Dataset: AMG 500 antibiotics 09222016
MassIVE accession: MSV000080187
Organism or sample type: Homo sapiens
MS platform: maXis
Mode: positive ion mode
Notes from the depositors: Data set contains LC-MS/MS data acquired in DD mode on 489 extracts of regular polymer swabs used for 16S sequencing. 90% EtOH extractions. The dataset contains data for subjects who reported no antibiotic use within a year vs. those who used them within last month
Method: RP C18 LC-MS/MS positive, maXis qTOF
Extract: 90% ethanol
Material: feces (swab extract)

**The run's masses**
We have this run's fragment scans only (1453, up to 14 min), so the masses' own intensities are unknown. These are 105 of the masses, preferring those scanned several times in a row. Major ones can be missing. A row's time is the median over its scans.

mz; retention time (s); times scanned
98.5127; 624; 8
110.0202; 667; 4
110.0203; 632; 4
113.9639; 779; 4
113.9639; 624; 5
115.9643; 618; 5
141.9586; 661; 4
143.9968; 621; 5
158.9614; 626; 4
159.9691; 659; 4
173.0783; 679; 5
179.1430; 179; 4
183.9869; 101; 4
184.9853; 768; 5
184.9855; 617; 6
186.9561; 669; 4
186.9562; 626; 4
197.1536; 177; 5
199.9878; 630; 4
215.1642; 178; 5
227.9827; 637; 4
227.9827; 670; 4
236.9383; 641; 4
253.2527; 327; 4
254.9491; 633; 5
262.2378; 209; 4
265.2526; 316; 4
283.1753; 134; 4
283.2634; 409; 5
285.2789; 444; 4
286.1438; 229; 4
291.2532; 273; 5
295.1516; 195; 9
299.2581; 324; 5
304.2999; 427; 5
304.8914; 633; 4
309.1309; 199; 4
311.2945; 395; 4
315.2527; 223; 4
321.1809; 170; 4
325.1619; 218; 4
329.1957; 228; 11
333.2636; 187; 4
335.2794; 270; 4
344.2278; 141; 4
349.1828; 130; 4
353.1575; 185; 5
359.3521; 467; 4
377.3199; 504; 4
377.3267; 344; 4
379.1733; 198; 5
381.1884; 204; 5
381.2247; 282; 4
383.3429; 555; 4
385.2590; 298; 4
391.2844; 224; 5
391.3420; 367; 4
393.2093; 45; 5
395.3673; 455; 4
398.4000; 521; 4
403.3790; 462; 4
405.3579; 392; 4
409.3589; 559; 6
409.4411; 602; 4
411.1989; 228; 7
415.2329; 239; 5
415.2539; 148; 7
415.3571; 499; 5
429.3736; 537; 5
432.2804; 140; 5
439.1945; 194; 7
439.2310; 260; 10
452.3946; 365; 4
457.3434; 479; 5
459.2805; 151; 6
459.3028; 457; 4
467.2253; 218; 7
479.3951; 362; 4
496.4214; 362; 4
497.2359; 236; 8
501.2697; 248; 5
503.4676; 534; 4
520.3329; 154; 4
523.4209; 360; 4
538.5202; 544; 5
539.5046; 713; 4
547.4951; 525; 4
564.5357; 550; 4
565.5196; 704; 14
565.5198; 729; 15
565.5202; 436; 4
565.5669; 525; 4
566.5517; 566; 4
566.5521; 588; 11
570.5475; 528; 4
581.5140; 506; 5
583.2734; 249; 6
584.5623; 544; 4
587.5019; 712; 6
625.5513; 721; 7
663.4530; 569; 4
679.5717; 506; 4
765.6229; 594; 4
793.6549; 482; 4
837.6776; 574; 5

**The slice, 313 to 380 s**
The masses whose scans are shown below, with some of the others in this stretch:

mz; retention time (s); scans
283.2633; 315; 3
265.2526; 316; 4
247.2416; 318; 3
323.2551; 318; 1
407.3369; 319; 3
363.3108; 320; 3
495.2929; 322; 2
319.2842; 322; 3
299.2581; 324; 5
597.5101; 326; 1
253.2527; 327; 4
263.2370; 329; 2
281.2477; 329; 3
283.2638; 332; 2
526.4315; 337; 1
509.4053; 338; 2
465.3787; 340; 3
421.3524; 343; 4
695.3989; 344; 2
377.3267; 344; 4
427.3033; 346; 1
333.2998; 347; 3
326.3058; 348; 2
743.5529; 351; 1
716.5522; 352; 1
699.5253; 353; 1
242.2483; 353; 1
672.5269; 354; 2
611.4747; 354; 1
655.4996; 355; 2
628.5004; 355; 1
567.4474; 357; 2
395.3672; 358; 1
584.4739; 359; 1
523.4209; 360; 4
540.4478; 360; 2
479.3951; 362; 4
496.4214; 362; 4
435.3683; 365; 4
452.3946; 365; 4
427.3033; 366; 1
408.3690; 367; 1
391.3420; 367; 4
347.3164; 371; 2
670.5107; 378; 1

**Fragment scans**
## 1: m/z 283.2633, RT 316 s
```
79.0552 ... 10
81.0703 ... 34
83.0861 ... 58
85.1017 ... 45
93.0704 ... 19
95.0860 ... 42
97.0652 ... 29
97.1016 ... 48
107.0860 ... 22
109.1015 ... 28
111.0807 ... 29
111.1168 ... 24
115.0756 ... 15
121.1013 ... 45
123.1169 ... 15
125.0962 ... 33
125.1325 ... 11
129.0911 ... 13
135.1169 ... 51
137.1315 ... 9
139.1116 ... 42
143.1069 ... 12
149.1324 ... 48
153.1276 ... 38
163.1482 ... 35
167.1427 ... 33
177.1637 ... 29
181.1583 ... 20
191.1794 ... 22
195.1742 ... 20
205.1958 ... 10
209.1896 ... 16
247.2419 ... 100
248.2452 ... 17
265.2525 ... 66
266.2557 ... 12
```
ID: Ion formula C18H35O2+; adduct and structure open. May be an in-source fragment.
Peak assignments: 265.2525 C18H33O+ loss of H2O; 247.2419 C18H31+ loss of 2 H2O; 209.1896 C14H25O+ loss of C4H10O; 205.1958 C15H25+; 195.1742 C13H23O+ loss of C5H12O; 181.1583 C12H21O+; 167.1427 C11H19O+; 153.1276 C10H17O+; 149.1324 C11H17+; 143.1069 C8H15O2+; 139.1116 C9H15O+; 135.1169 C10H15+; 129.0911 C7H13O2+; 125.1325 C9H17+; 125.0962 C8H13O+; 123.1169 C9H15+; 121.1013 C9H13+; 115.0756 C6H11O2+; 111.1168 C8H15+; 111.0807 C7H11O+; 109.1015 C8H13+; 107.0860 C8H11+; 97.1016 C7H13+; 97.0652 C6H9O+; 95.0860 C7H11+; 93.0704 C7H9+; 85.1017 C6H13+; 83.0861 C6H11+; 81.0703 C6H9+; 79.0552 C6H7+

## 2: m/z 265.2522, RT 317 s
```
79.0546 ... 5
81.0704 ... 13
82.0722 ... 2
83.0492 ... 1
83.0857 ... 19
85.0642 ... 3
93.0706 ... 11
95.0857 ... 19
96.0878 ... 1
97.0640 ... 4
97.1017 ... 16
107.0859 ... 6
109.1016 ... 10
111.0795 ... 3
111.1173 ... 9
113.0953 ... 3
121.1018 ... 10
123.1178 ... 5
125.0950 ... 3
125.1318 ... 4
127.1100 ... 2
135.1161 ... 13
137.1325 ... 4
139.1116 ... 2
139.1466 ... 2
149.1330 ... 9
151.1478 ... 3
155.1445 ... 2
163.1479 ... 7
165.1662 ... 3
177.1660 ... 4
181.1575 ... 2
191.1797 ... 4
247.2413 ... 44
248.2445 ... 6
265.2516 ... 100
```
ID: Ion formula C18H33O+; adduct and structure open. Likely class: Fatty Acyls.
Peak assignments: 265.2516 C18H33O+ precursor; 247.2413 C18H31+ loss of H2O; 191.1797 C14H23+ loss of C4H10O; 163.1479 C12H19+; 151.1478 C11H19+; 149.1330 C11H17+; 139.1116 C9H15O+; 137.1325 C10H17+; 135.1161 C10H15+; 125.1318 C9H17+; 123.1178 C9H15+; 121.1018 C9H13+; 113.0953 C7H13O+; 111.1173 C8H15+; 109.1016 C8H13+; 107.0859 C8H11+; 97.1017 C7H13+; 97.0640 C6H9O+; 95.0857 C7H11+; 93.0706 C7H9+; 85.0642 C5H9O+; 83.0857 C6H11+; 81.0704 C6H9+; 79.0546 C6H7+

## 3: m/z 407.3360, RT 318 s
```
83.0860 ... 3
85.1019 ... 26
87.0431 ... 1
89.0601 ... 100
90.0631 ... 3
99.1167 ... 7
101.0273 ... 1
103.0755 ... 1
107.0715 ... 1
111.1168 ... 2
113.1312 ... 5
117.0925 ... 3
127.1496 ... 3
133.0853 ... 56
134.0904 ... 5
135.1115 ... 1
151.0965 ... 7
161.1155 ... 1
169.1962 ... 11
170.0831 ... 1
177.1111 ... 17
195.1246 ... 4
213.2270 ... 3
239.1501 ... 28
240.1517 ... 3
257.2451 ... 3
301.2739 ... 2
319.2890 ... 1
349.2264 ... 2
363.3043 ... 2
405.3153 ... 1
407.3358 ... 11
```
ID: [M+H]+ of Laureth-5 (C22H46O6); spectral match. CCCCCCCCCCCCOCCOCCOCCOCCOCCO Chain, branch and double-bond positions are not determined. Class: Organic oxygen compounds / Organooxygen compounds.
Peak assignments: 407.3358 C22H47O6+ precursor; 239.1501 C10H23O6+; 151.0965 C6H15O4+; 111.1168 C8H15+; 99.1167 C7H15+; 85.1019 C6H13+

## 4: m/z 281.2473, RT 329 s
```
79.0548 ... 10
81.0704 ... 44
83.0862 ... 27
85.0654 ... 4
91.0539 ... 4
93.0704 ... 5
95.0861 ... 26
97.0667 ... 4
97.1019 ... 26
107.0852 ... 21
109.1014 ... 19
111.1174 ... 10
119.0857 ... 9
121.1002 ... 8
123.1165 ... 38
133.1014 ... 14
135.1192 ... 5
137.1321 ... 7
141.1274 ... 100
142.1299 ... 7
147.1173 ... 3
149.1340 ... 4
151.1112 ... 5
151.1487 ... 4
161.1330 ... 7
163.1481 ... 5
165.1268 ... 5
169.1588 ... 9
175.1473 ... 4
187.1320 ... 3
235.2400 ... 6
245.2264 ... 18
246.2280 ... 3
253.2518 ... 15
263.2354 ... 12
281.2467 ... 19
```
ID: Ion formula C18H33O2+; adduct and structure open.
Peak assignments: 281.2467 C18H33O2+ precursor; 253.2518 C17H33O+ loss of CO; 245.2264 C18H29+ loss of 2 H2O; 169.1588 C11H21O+; 165.1268 C11H17O+; 163.1481 C12H19+; 151.1112 C10H15O+; 141.1274 C9H17O+; 137.1321 C10H17+; 133.1014 C10H13+; 123.1165 C9H15+; 119.0857 C9H11+; 111.1174 C8H15+; 109.1014 C8H13+; 107.0852 C8H11+; 97.1019 C7H13+; 95.0861 C7H11+; 93.0704 C7H9+; 85.0654 C5H9O+; 83.0862 C6H11+; 81.0704 C6H9+; 79.0548 C6H7+

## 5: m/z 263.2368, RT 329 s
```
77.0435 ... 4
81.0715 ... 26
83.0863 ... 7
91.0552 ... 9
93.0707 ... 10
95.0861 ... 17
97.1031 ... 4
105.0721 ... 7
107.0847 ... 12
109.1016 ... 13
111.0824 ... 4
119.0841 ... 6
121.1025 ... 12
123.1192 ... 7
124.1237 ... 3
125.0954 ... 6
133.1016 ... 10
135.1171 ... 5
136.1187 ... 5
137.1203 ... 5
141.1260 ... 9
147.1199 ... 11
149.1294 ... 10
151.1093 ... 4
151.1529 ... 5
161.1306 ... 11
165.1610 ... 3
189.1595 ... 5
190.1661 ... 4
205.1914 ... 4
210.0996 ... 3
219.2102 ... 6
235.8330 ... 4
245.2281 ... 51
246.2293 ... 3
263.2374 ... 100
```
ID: Ion formula C18H31O+; adduct and structure open. A better scan would help confirm this.

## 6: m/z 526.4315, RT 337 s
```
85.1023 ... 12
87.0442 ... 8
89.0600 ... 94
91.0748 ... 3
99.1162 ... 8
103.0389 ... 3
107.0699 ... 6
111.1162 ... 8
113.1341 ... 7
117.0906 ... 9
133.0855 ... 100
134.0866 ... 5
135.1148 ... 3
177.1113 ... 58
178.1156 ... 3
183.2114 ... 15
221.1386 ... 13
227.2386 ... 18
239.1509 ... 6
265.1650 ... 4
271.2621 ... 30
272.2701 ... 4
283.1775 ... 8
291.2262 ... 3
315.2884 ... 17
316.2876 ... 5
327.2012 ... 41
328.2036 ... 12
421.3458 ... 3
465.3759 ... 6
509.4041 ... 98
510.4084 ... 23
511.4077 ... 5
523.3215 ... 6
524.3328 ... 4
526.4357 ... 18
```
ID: Ion C27H60NO8+, likely [M+NH4]+ of C27H56O8; structure open. Likely class: Organooxygen compounds.
Peak assignments: 526.4357 C27H60NO8+ precursor; 509.4041 C27H57O8+ loss of NH3; 327.2012 C14H31O8+; 183.2114 C13H27+; 117.0906 C6H13O2+; 111.1162 C8H15+; 107.0699 C4H11O3+; 99.1162 C7H15+; 87.0442 C4H7O2+
Structure candidates for C27H56O8 [M+NH4]+, most likely first: CCCCCCCCCCCCCOCCOCCOCCOCCOCCOCCOCCO, p=0.23; CC(C)CCCCCCCCCCOCCOCCOCCOCCOCCOCCOCCO, p=0.16; none of these, p=0.61

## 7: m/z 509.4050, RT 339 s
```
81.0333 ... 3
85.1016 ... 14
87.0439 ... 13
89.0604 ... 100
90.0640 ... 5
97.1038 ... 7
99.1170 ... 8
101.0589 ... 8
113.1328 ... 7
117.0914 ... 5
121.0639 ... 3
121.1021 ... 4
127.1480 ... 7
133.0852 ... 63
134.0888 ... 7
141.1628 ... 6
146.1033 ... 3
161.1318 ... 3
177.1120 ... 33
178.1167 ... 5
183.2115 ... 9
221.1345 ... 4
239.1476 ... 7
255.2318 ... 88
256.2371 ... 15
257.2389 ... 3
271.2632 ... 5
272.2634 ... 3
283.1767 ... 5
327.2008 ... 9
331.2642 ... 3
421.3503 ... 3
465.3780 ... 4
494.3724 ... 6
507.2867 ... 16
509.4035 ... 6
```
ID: Elutes with scan 6, and the two masses fit one molecule, C27H56O8, as [M+NH4]+ there and [M+H]+ here. So this ion is probably C27H57O8+.
Peak assignments: 509.4035 C27H57O8+ precursor; 327.2008 C14H31O8+; 271.2632 C17H35O2+; 255.2318 C16H31O2+; 183.2115 C13H27+; 127.1480 C9H19+; 121.1021 C9H13+; 117.0914 C6H13O2+; 113.1328 C8H17+; 101.0589 C5H9O2+; 99.1170 C7H15+; 87.0439 C4H7O2+; 85.1016 C6H13+
Structure candidates for C27H56O8 [M+H]+, most likely first: CCCCCCCCCCCCCOCCOCCOCCOCCOCCOCCOCCO, p=0.11; CC(C)CCCCCCCCCCOCCOCCOCCOCCOCCOCCOCCO, p=0.05; none of these, p=0.84

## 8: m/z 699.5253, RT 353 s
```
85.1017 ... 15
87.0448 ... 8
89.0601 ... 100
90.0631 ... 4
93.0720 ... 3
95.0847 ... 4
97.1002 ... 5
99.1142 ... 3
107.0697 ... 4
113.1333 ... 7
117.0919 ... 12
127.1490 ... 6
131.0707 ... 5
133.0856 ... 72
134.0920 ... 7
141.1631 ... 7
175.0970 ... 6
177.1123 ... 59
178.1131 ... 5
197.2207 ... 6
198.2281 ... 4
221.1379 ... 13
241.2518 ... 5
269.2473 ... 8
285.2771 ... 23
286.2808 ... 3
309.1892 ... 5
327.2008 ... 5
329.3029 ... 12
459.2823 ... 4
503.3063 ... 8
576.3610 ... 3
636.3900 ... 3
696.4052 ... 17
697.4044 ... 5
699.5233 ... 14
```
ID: Ion C36H75O12+, likely [M+H]+ of C36H74O12; structure open. Likely class: Organooxygen compounds.
Peak assignments: 699.5233 C36H75O12+ precursor; 503.3063 C22H47O12+; 327.2008 C14H31O8+; 269.2473 C17H33O2+; 241.2518 C16H33O+; 221.1379 C10H21O5+; 177.1123 C8H17O4+; 175.0970 C8H15O4+; 141.1631 C10H21+; 133.0856 C6H13O3+; 131.0707 C6H11O3+; 127.1490 C9H19+; 117.0919 C6H13O2+; 113.1333 C8H17+; 107.0697 C4H11O3+; 89.0601 C4H9O2+; 87.0448 C4H7O2+; 85.1017 C6H13+
Structure candidates for C36H74O12 [M+H]+, most likely first: CCCCCCCCCCCCCCOCCOCCOCCOCCOCCOCCOCCOCCOCCOCCOCCO, p=0.47; none of these, p=0.53

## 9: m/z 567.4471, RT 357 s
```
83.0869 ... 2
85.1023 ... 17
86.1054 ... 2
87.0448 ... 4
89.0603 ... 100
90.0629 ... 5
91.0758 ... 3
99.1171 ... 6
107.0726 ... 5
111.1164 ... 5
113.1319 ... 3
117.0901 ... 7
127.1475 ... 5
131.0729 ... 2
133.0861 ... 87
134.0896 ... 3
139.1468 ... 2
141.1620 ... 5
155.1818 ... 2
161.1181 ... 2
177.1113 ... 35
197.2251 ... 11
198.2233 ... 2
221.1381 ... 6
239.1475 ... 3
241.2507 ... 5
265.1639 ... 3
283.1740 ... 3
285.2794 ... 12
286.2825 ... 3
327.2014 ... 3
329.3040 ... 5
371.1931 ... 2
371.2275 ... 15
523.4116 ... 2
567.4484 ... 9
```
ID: Ion C30H63O9+, likely [M+H]+ of C30H62O9; structure open. Likely class: Organooxygen compounds.
Peak assignments: 567.4484 C30H63O9+ precursor; 371.2275 C16H35O9+; 329.3040 C20H41O3+; 285.2794 C18H37O2+; 221.1381 C10H21O5+; 177.1113 C8H17O4+; 133.0861 C6H13O3+; 127.1475 C9H19+; 111.1164 C8H15+; 99.1171 C7H15+; 89.0603 C4H9O2+; 87.0448 C4H7O2+
Structure candidates for C30H62O9 [M+H]+, most likely first: CCCCCCCCCCCCCCOCCOCCOCCOCCOCCOCCOCCOCCO, p=0.49; none of these, p=0.51

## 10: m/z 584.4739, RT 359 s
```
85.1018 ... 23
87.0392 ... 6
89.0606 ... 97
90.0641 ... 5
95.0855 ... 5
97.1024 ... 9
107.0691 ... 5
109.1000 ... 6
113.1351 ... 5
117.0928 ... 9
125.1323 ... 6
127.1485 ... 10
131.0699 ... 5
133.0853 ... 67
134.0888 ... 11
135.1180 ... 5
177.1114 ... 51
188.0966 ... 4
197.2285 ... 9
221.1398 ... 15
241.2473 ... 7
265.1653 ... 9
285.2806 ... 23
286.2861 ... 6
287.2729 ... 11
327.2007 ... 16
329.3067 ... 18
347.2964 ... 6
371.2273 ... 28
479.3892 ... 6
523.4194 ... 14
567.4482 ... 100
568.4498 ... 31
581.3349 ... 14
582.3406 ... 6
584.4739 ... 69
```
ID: Elutes with scan 9, and together they fit one molecule, C30H62O9, as [M+H]+ there and [M+NH4]+ here. [M+NH4]+ of C30H62O9; a weak lead is CCCCCCCCCCCCCCOCCOCCOCCOCCOCCOCCOCCOCCO or something close to it. Likely class: Organooxygen compounds.
Peak assignments: 584.4739 C30H66NO9+ precursor; 567.4482 C30H63O9+ loss of NH3; 523.4194 C28H59O8+ loss of C2H7NO; 371.2273 C16H35O9+; 327.2007 C14H31O8+; 287.2729 C21H35+; 265.1653 C12H25O6+; 177.1114 C8H17O4+; 133.0853 C6H13O3+; 131.0699 C6H11O3+; 127.1485 C9H19+; 125.1323 C9H17+; 95.0855 C7H11+; 89.0606 C4H9O2+; 85.1018 C6H13+

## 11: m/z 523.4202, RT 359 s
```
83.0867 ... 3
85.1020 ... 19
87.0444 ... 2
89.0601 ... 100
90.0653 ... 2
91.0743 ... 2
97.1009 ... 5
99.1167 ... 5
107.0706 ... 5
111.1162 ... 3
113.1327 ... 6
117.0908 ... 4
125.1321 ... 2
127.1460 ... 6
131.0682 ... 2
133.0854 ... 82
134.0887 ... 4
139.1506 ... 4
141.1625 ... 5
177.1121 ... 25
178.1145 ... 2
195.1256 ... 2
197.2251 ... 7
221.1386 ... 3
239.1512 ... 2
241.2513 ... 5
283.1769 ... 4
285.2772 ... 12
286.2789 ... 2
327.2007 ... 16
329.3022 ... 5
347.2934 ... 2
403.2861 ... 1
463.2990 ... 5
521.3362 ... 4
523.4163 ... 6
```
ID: Ion C28H59O8+, likely [M+H]+ of C28H58O8; structure open. Likely class: Organooxygen compounds.
Peak assignments: 523.4163 C28H59O8+ precursor; 327.2007 C14H31O8+; 113.1327 C8H17+; 107.0706 C4H11O3+; 99.1167 C7H15+; 97.1009 C7H13+; 85.1020 C6H13+
Structure candidates for C28H58O8 [M+H]+, most likely first: CCCCCCCCCCCCCCOCCOCCOCCOCCOCCOCCOCCO, p=0.45; none of these, p=0.55

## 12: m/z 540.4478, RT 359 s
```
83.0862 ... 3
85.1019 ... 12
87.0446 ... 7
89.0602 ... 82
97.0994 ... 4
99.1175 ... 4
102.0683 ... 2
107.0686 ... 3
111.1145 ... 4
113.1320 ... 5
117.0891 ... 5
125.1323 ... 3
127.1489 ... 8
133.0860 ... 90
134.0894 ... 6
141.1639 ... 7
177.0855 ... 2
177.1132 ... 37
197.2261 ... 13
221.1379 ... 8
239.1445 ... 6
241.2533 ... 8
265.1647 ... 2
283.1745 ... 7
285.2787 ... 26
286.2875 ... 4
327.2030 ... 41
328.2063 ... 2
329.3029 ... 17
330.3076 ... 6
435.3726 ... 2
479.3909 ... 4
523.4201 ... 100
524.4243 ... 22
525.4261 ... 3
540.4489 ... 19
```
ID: Appears at about the same time as scan 11, and together they fit one molecule, C28H58O8, as [M+H]+ there and [M+NH4]+ here. [M+NH4]+ of C28H58O8; a weak lead is CCCCCCCCCCCCCCOCCOCCOCCOCCOCCOCCOCCO or something close to it. Likely class: Organooxygen compounds.
Peak assignments: 540.4489 C28H62NO8+ precursor; 523.4201 C28H59O8+ loss of NH3; 327.2030 C14H31O8+; 285.2787 C18H37O2+; 283.1745 C12H27O7+; 241.2533 C16H33O+; 197.2261 C14H29+; 141.1639 C10H21+; 127.1489 C9H19+; 113.1320 C8H17+; 87.0446 C4H7O2+; 85.1019 C6H13+

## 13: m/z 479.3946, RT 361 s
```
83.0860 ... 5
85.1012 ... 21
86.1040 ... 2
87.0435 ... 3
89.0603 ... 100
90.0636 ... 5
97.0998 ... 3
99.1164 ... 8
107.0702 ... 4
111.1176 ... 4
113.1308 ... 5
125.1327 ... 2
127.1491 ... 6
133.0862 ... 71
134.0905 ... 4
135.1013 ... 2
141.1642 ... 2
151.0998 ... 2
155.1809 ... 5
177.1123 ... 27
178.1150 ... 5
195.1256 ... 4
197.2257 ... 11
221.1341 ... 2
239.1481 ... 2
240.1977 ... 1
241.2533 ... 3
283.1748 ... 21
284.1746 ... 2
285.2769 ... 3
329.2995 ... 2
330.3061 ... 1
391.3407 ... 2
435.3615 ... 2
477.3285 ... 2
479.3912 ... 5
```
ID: Ion C26H55O7+, likely [M+H]+ of C26H54O7; structure open. Likely class: Organooxygen compounds.
Peak assignments: 479.3912 C26H55O7+ precursor; 283.1748 C12H27O7+; 197.2257 C14H29+; 127.1491 C9H19+; 107.0702 C4H11O3+; 99.1164 C7H15+; 85.1012 C6H13+; 83.0860 C6H11+
Structure candidates for C26H54O7 [M+H]+, most likely first: 3,6,9,12,15,18-Hexaoxadotriacontan-1-ol, CCCCCCCCCCCCCCOCCOCCOCCOCCOCCOCCO, p=0.47; none of these, p=0.53

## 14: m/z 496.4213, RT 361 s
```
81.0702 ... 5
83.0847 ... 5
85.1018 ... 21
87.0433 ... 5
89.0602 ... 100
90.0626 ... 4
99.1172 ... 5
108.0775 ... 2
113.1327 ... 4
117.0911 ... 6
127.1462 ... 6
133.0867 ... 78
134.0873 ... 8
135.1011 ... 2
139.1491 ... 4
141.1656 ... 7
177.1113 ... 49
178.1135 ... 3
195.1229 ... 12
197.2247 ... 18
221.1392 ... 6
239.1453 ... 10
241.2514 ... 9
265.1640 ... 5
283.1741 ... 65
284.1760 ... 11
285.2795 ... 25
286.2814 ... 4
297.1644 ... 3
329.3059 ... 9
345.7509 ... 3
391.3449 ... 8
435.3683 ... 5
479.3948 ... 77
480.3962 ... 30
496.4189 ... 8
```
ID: Comes out with scan 13, and together they fit one molecule, C26H54O7, as [M+H]+ there and [M+NH4]+ here. [M+NH4]+ of C26H54O7; a weak lead is 3,6,9,12,15,18-Hexaoxadotriacontan-1-ol, CCCCCCCCCCCCCCOCCOCCOCCOCCOCCOCCO or something close to it. Likely class: Organooxygen compounds.
Peak assignments: 496.4189 C26H58NO7+ precursor; 479.3948 C26H55O7+ loss of NH3; 435.3683 C24H51O6+ loss of C2H7NO; 283.1741 C12H27O7+; 265.1640 C12H25O6+; 195.1229 C8H19O5+; 117.0911 C6H13O2+; 113.1327 C8H17+; 99.1172 C7H15+; 87.0433 C4H7O2+; 85.1018 C6H13+; 83.0847 C6H11+; 81.0702 C6H9+

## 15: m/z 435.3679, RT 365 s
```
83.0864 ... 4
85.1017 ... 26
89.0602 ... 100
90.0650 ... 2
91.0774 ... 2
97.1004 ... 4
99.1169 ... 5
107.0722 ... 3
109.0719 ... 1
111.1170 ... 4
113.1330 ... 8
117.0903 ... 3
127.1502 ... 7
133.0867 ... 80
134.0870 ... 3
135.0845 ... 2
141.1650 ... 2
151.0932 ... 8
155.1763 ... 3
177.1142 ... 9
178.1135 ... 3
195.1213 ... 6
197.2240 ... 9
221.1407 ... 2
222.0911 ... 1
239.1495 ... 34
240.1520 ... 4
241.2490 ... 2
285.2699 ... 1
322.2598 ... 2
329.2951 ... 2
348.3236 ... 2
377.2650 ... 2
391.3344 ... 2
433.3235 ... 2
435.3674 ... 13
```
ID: Ion C24H51O6+, likely [M+H]+ of C24H50O6; structure open. Likely class: Organooxygen compounds.
Peak assignments: 435.3674 C24H51O6+ precursor; 239.1495 C10H23O6+; 113.1330 C8H17+; 99.1169 C7H15+; 85.1017 C6H13+
Structure candidates for C24H50O6 [M+H]+, most likely first: CCCCCCCCCCCCCCOCCOCCOCCOCCOCCO, p=0.47; none of these, p=0.53

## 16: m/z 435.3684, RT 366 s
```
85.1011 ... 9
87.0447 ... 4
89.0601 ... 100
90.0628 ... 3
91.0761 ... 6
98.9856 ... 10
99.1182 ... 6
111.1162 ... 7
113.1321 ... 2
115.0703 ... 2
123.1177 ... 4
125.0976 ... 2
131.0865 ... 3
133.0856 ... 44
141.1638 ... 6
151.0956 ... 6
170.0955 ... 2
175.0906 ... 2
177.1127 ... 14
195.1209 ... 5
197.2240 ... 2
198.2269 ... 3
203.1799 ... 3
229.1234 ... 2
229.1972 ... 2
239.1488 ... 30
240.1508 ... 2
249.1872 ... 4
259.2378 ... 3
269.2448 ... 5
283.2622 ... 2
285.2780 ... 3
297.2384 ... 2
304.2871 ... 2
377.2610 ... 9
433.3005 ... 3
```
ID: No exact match. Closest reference: Laureth-5, CCCCCCCCCCCCOCCOCCOCCOCCOCCO ([M+H]+ 407.3367), shifted by +28.0313 (+C2H4). Formula C24H50O6, [M+H]+. Treat the relationship as a lead only.
Peak assignments: 239.1488 C10H23O6+; 151.0956 C6H15O4+; 141.1638 C10H21+; 113.1321 C8H17+; 111.1162 C8H15+; 85.1011 C6H13+

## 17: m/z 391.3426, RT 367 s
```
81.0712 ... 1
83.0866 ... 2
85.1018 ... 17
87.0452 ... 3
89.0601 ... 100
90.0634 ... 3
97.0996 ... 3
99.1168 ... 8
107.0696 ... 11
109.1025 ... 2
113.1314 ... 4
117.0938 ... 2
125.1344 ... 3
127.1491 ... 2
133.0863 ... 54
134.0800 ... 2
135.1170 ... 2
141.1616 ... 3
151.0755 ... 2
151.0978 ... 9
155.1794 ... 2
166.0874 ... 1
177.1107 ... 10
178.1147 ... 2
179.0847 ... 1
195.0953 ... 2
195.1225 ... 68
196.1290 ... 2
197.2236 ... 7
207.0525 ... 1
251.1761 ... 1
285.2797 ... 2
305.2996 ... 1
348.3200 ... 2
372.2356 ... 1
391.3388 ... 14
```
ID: Ion C22H47O5+, likely [M+H]+ of C22H46O5; structure open. Likely class: Organooxygen compounds.
Peak assignments: 391.3388 C22H47O5+ precursor; 195.1225 C8H19O5+; 107.0696 C4H11O3+; 99.1168 C7H15+; 85.1018 C6H13+
Structure candidates for C22H46O5 [M+H]+, most likely first: 2-[2-[2-(2-tetradecoxyethoxy)ethoxy]ethoxy]ethanol, CCCCCCCCCCCCCCOCCOCCOCCOCCO, p=0.48; none of these, p=0.52

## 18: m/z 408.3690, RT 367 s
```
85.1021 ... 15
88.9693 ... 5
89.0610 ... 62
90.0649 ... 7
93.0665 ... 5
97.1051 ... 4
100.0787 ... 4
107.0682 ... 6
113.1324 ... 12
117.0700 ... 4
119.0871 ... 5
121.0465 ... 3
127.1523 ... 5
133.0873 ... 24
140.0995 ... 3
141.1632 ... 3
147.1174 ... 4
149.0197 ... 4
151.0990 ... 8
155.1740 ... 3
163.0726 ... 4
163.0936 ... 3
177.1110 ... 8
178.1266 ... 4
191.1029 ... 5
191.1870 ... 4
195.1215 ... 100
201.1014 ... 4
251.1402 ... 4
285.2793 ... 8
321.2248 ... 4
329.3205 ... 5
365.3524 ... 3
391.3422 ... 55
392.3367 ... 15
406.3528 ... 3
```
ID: Comes out with scan 17, and together they fit one molecule, C22H46O5, as [M+H]+ there and [M+NH4]+ here. The ion is then C22H50NO5+.

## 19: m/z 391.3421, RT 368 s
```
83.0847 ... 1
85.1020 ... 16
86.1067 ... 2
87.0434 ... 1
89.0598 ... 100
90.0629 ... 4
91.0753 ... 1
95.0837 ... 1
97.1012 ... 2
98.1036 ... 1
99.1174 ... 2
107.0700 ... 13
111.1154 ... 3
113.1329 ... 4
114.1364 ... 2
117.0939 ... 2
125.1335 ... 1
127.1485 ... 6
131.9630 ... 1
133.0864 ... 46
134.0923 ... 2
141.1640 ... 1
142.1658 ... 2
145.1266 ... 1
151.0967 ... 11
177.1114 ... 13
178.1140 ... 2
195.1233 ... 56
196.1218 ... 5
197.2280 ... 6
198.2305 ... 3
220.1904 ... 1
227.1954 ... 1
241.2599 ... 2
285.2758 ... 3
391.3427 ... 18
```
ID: Ion formula C22H47O5+; adduct and structure open. Likely class: Organooxygen compounds.
Peak assignments: 391.3427 C22H47O5+ precursor; 195.1233 C8H19O5+; 151.0967 C6H15O4+; 127.1485 C9H19+; 107.0700 C4H11O3+; 85.1020 C6H13+

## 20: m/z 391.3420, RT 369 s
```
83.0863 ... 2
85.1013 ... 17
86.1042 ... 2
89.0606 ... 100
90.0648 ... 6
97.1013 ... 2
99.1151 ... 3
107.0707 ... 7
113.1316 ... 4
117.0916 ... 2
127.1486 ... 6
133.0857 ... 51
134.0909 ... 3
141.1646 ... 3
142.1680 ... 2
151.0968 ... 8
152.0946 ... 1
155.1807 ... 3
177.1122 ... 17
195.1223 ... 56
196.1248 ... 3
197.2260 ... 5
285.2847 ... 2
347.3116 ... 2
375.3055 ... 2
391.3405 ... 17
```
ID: Ion C22H47O5+, likely [M+H]+ of C22H46O5; structure open. Likely class: Organooxygen compounds.
Peak assignments: 391.3405 C22H47O5+ precursor; 197.2260 C14H29+; 195.1223 C8H19O5+; 151.0968 C6H15O4+; 127.1486 C9H19+; 113.1316 C8H17+; 107.0707 C4H11O3+; 85.1013 C6H13+
Structure candidates for C22H46O5 [M+H]+, most likely first: 2-[2-[2-(2-tetradecoxyethoxy)ethoxy]ethoxy]ethanol, CCCCCCCCCCCCCCOCCOCCOCCOCCO, p=0.48; none of these, p=0.52

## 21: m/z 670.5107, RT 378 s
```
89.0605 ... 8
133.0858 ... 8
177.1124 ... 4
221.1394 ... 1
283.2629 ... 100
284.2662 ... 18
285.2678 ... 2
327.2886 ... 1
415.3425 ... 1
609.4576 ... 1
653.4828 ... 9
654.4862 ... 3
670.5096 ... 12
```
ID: [M+NH4]+ of C34H68O11; probably CCCCCCCCCCCCCCCC(=O)OCCOCCOCCOCCOCCOCCOCCOCCOCCO or a near isomer. Likely class: Fatty Acyls.
Peak assignments: 670.5096 C34H72NO11+ precursor; 653.4828 C34H69O11+ loss of NH3; 283.2629 C18H35O2+; 177.1124 C8H17O4+; 133.0858 C6H13O3+; 89.0605 C4H9O2+

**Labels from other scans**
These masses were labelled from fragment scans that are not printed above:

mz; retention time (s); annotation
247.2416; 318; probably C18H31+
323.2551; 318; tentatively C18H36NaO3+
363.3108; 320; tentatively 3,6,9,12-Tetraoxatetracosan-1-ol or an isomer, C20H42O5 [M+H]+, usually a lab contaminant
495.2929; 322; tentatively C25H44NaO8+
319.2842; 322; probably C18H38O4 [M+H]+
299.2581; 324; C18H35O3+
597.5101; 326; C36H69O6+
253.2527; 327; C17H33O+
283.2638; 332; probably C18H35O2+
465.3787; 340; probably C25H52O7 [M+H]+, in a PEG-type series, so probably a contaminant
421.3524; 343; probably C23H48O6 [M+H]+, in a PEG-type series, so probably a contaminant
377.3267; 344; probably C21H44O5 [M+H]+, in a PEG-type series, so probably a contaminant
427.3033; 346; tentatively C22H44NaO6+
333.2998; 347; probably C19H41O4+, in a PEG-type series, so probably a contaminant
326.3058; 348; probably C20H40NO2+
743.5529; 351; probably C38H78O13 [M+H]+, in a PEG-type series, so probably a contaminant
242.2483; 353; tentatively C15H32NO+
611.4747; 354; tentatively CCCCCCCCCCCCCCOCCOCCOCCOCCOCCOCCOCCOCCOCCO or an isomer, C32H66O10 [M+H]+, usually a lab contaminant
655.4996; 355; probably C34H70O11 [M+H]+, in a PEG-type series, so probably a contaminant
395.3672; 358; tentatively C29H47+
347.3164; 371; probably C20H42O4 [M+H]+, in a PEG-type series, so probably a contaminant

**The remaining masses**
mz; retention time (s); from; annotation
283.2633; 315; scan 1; C18H35O2+
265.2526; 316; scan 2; C18H33O+
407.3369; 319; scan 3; putatively Laureth-5 or an isomer, C22H46O6 [M+H]+, usually a lab contaminant
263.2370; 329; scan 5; probably C18H31O+
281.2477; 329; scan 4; C18H33O2+
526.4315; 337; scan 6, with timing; probably [M+NH4]+ of the molecule that gives 509.4053 (C27H56O8), in a PEG-type series, so probably a contaminant
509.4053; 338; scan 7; probably C27H56O8 [M+H]+, in a PEG-type series, so probably a contaminant
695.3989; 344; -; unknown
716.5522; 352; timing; probably [M+NH4]+ of the molecule that gives 699.5253 (C36H74O12), in a PEG-type series, so probably a contaminant
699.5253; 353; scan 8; probably C36H74O12 [M+H]+, in a PEG-type series, so probably a contaminant
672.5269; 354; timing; probably [M+NH4]+ of the molecule that gives 655.4996 (C34H70O11), in a PEG-type series, so probably a contaminant
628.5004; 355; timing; probably [M+NH4]+ of the molecule that gives 611.4747 (tentatively CCCCCCCCCCCCCCOCCOCCOCCOCCOCCOCCOCCOCCOCCO or an isomer), usually a lab contaminant
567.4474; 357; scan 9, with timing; probably [M+H]+ of the molecule that gives 584.4739 (tentatively CCCCCCCCCCCCCCOCCOCCOCCOCCOCCOCCOCCOCCO or an isomer), usually a lab contaminant
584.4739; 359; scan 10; tentatively CCCCCCCCCCCCCCOCCOCCOCCOCCOCCOCCOCCOCCO or an isomer, C30H62O9 [M+NH4]+, usually a lab contaminant
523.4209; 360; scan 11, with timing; probably [M+H]+ of the molecule that gives 540.4478 (tentatively CCCCCCCCCCCCCCOCCOCCOCCOCCOCCOCCOCCO or an isomer), usually a lab contaminant
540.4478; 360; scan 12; tentatively CCCCCCCCCCCCCCOCCOCCOCCOCCOCCOCCOCCO or an isomer, C28H58O8 [M+NH4]+, usually a lab contaminant
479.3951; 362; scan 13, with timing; probably [M+H]+ of the molecule that gives 496.4214 (tentatively 3,6,9,12,15,18-Hexaoxadotriacontan-1-ol or an isomer), usually a lab contaminant
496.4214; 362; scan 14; tentatively 3,6,9,12,15,18-Hexaoxadotriacontan-1-ol or an isomer, C26H54O7 [M+NH4]+, usually a lab contaminant
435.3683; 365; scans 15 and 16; probably C24H50O6 [M+H]+, in a PEG-type series, so probably a contaminant
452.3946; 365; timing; probably [M+NH4]+ of the molecule that gives 435.3683 (C24H50O6), in a PEG-type series, so probably a contaminant
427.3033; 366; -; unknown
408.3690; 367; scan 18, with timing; probably [M+NH4]+ of the molecule that gives 391.3420 (C22H46O5), in a PEG-type series, so probably a contaminant
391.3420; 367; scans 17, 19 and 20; probably C22H46O5 [M+H]+, in a PEG-type series, so probably a contaminant
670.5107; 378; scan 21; likely CCCCCCCCCCCCCCCC(=O)OCCOCCOCCOCCOCCOCCOCCOCCOCCO or an isomer, C34H68O11 [M+NH4]+, usually a lab contaminant

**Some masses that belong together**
- At 338 s, 2 masses probably come from one molecule, C27H56O8, in a PEG-type series, so probably a contaminant: 509.4053 [M+H]+ and 526.4315 [M+NH4]+.
- At 353 s, 2 masses probably come from one molecule, C36H74O12, in a PEG-type series, so probably a contaminant: 699.5253 [M+H]+ and 716.5522 [M+NH4]+.
- At 354 s, 2 masses probably come from one molecule, tentatively CCCCCCCCCCCCCCOCCOCCOCCOCCOCCOCCOCCOCCOCCO or an isomer (C32H66O10), usually a lab contaminant: 611.4747 [M+H]+ and 628.5004 [M+NH4]+.
- At 355 s, 2 masses probably come from one molecule, C34H70O11, in a PEG-type series, so probably a contaminant: 655.4996 [M+H]+ and 672.5269 [M+NH4]+.
- At 359 s, 2 masses probably come from one molecule, tentatively CCCCCCCCCCCCCCOCCOCCOCCOCCOCCOCCOCCOCCO or an isomer (C30H62O9), usually a lab contaminant: 584.4739 [M+NH4]+ and 567.4474 [M+H]+.
- At 360 s, 2 masses probably come from one molecule, tentatively CCCCCCCCCCCCCCOCCOCCOCCOCCOCCOCCOCCO or an isomer (C28H58O8), usually a lab contaminant: 540.4478 [M+NH4]+ and 523.4209 [M+H]+.
- At 362 s, 2 masses probably come from one molecule, tentatively 3,6,9,12,15,18-Hexaoxadotriacontan-1-ol or an isomer (C26H54O7), usually a lab contaminant: 496.4214 [M+NH4]+ and 479.3951 [M+H]+.
- At 365 s, 2 masses probably come from one molecule, C24H50O6, in a PEG-type series, so probably a contaminant: 435.3683 [M+H]+ and 452.3946 [M+NH4]+.
- At 367 s, 2 masses probably come from one molecule, C22H46O5, in a PEG-type series, so probably a contaminant: 391.3420 [M+H]+ and 408.3690 [M+NH4]+.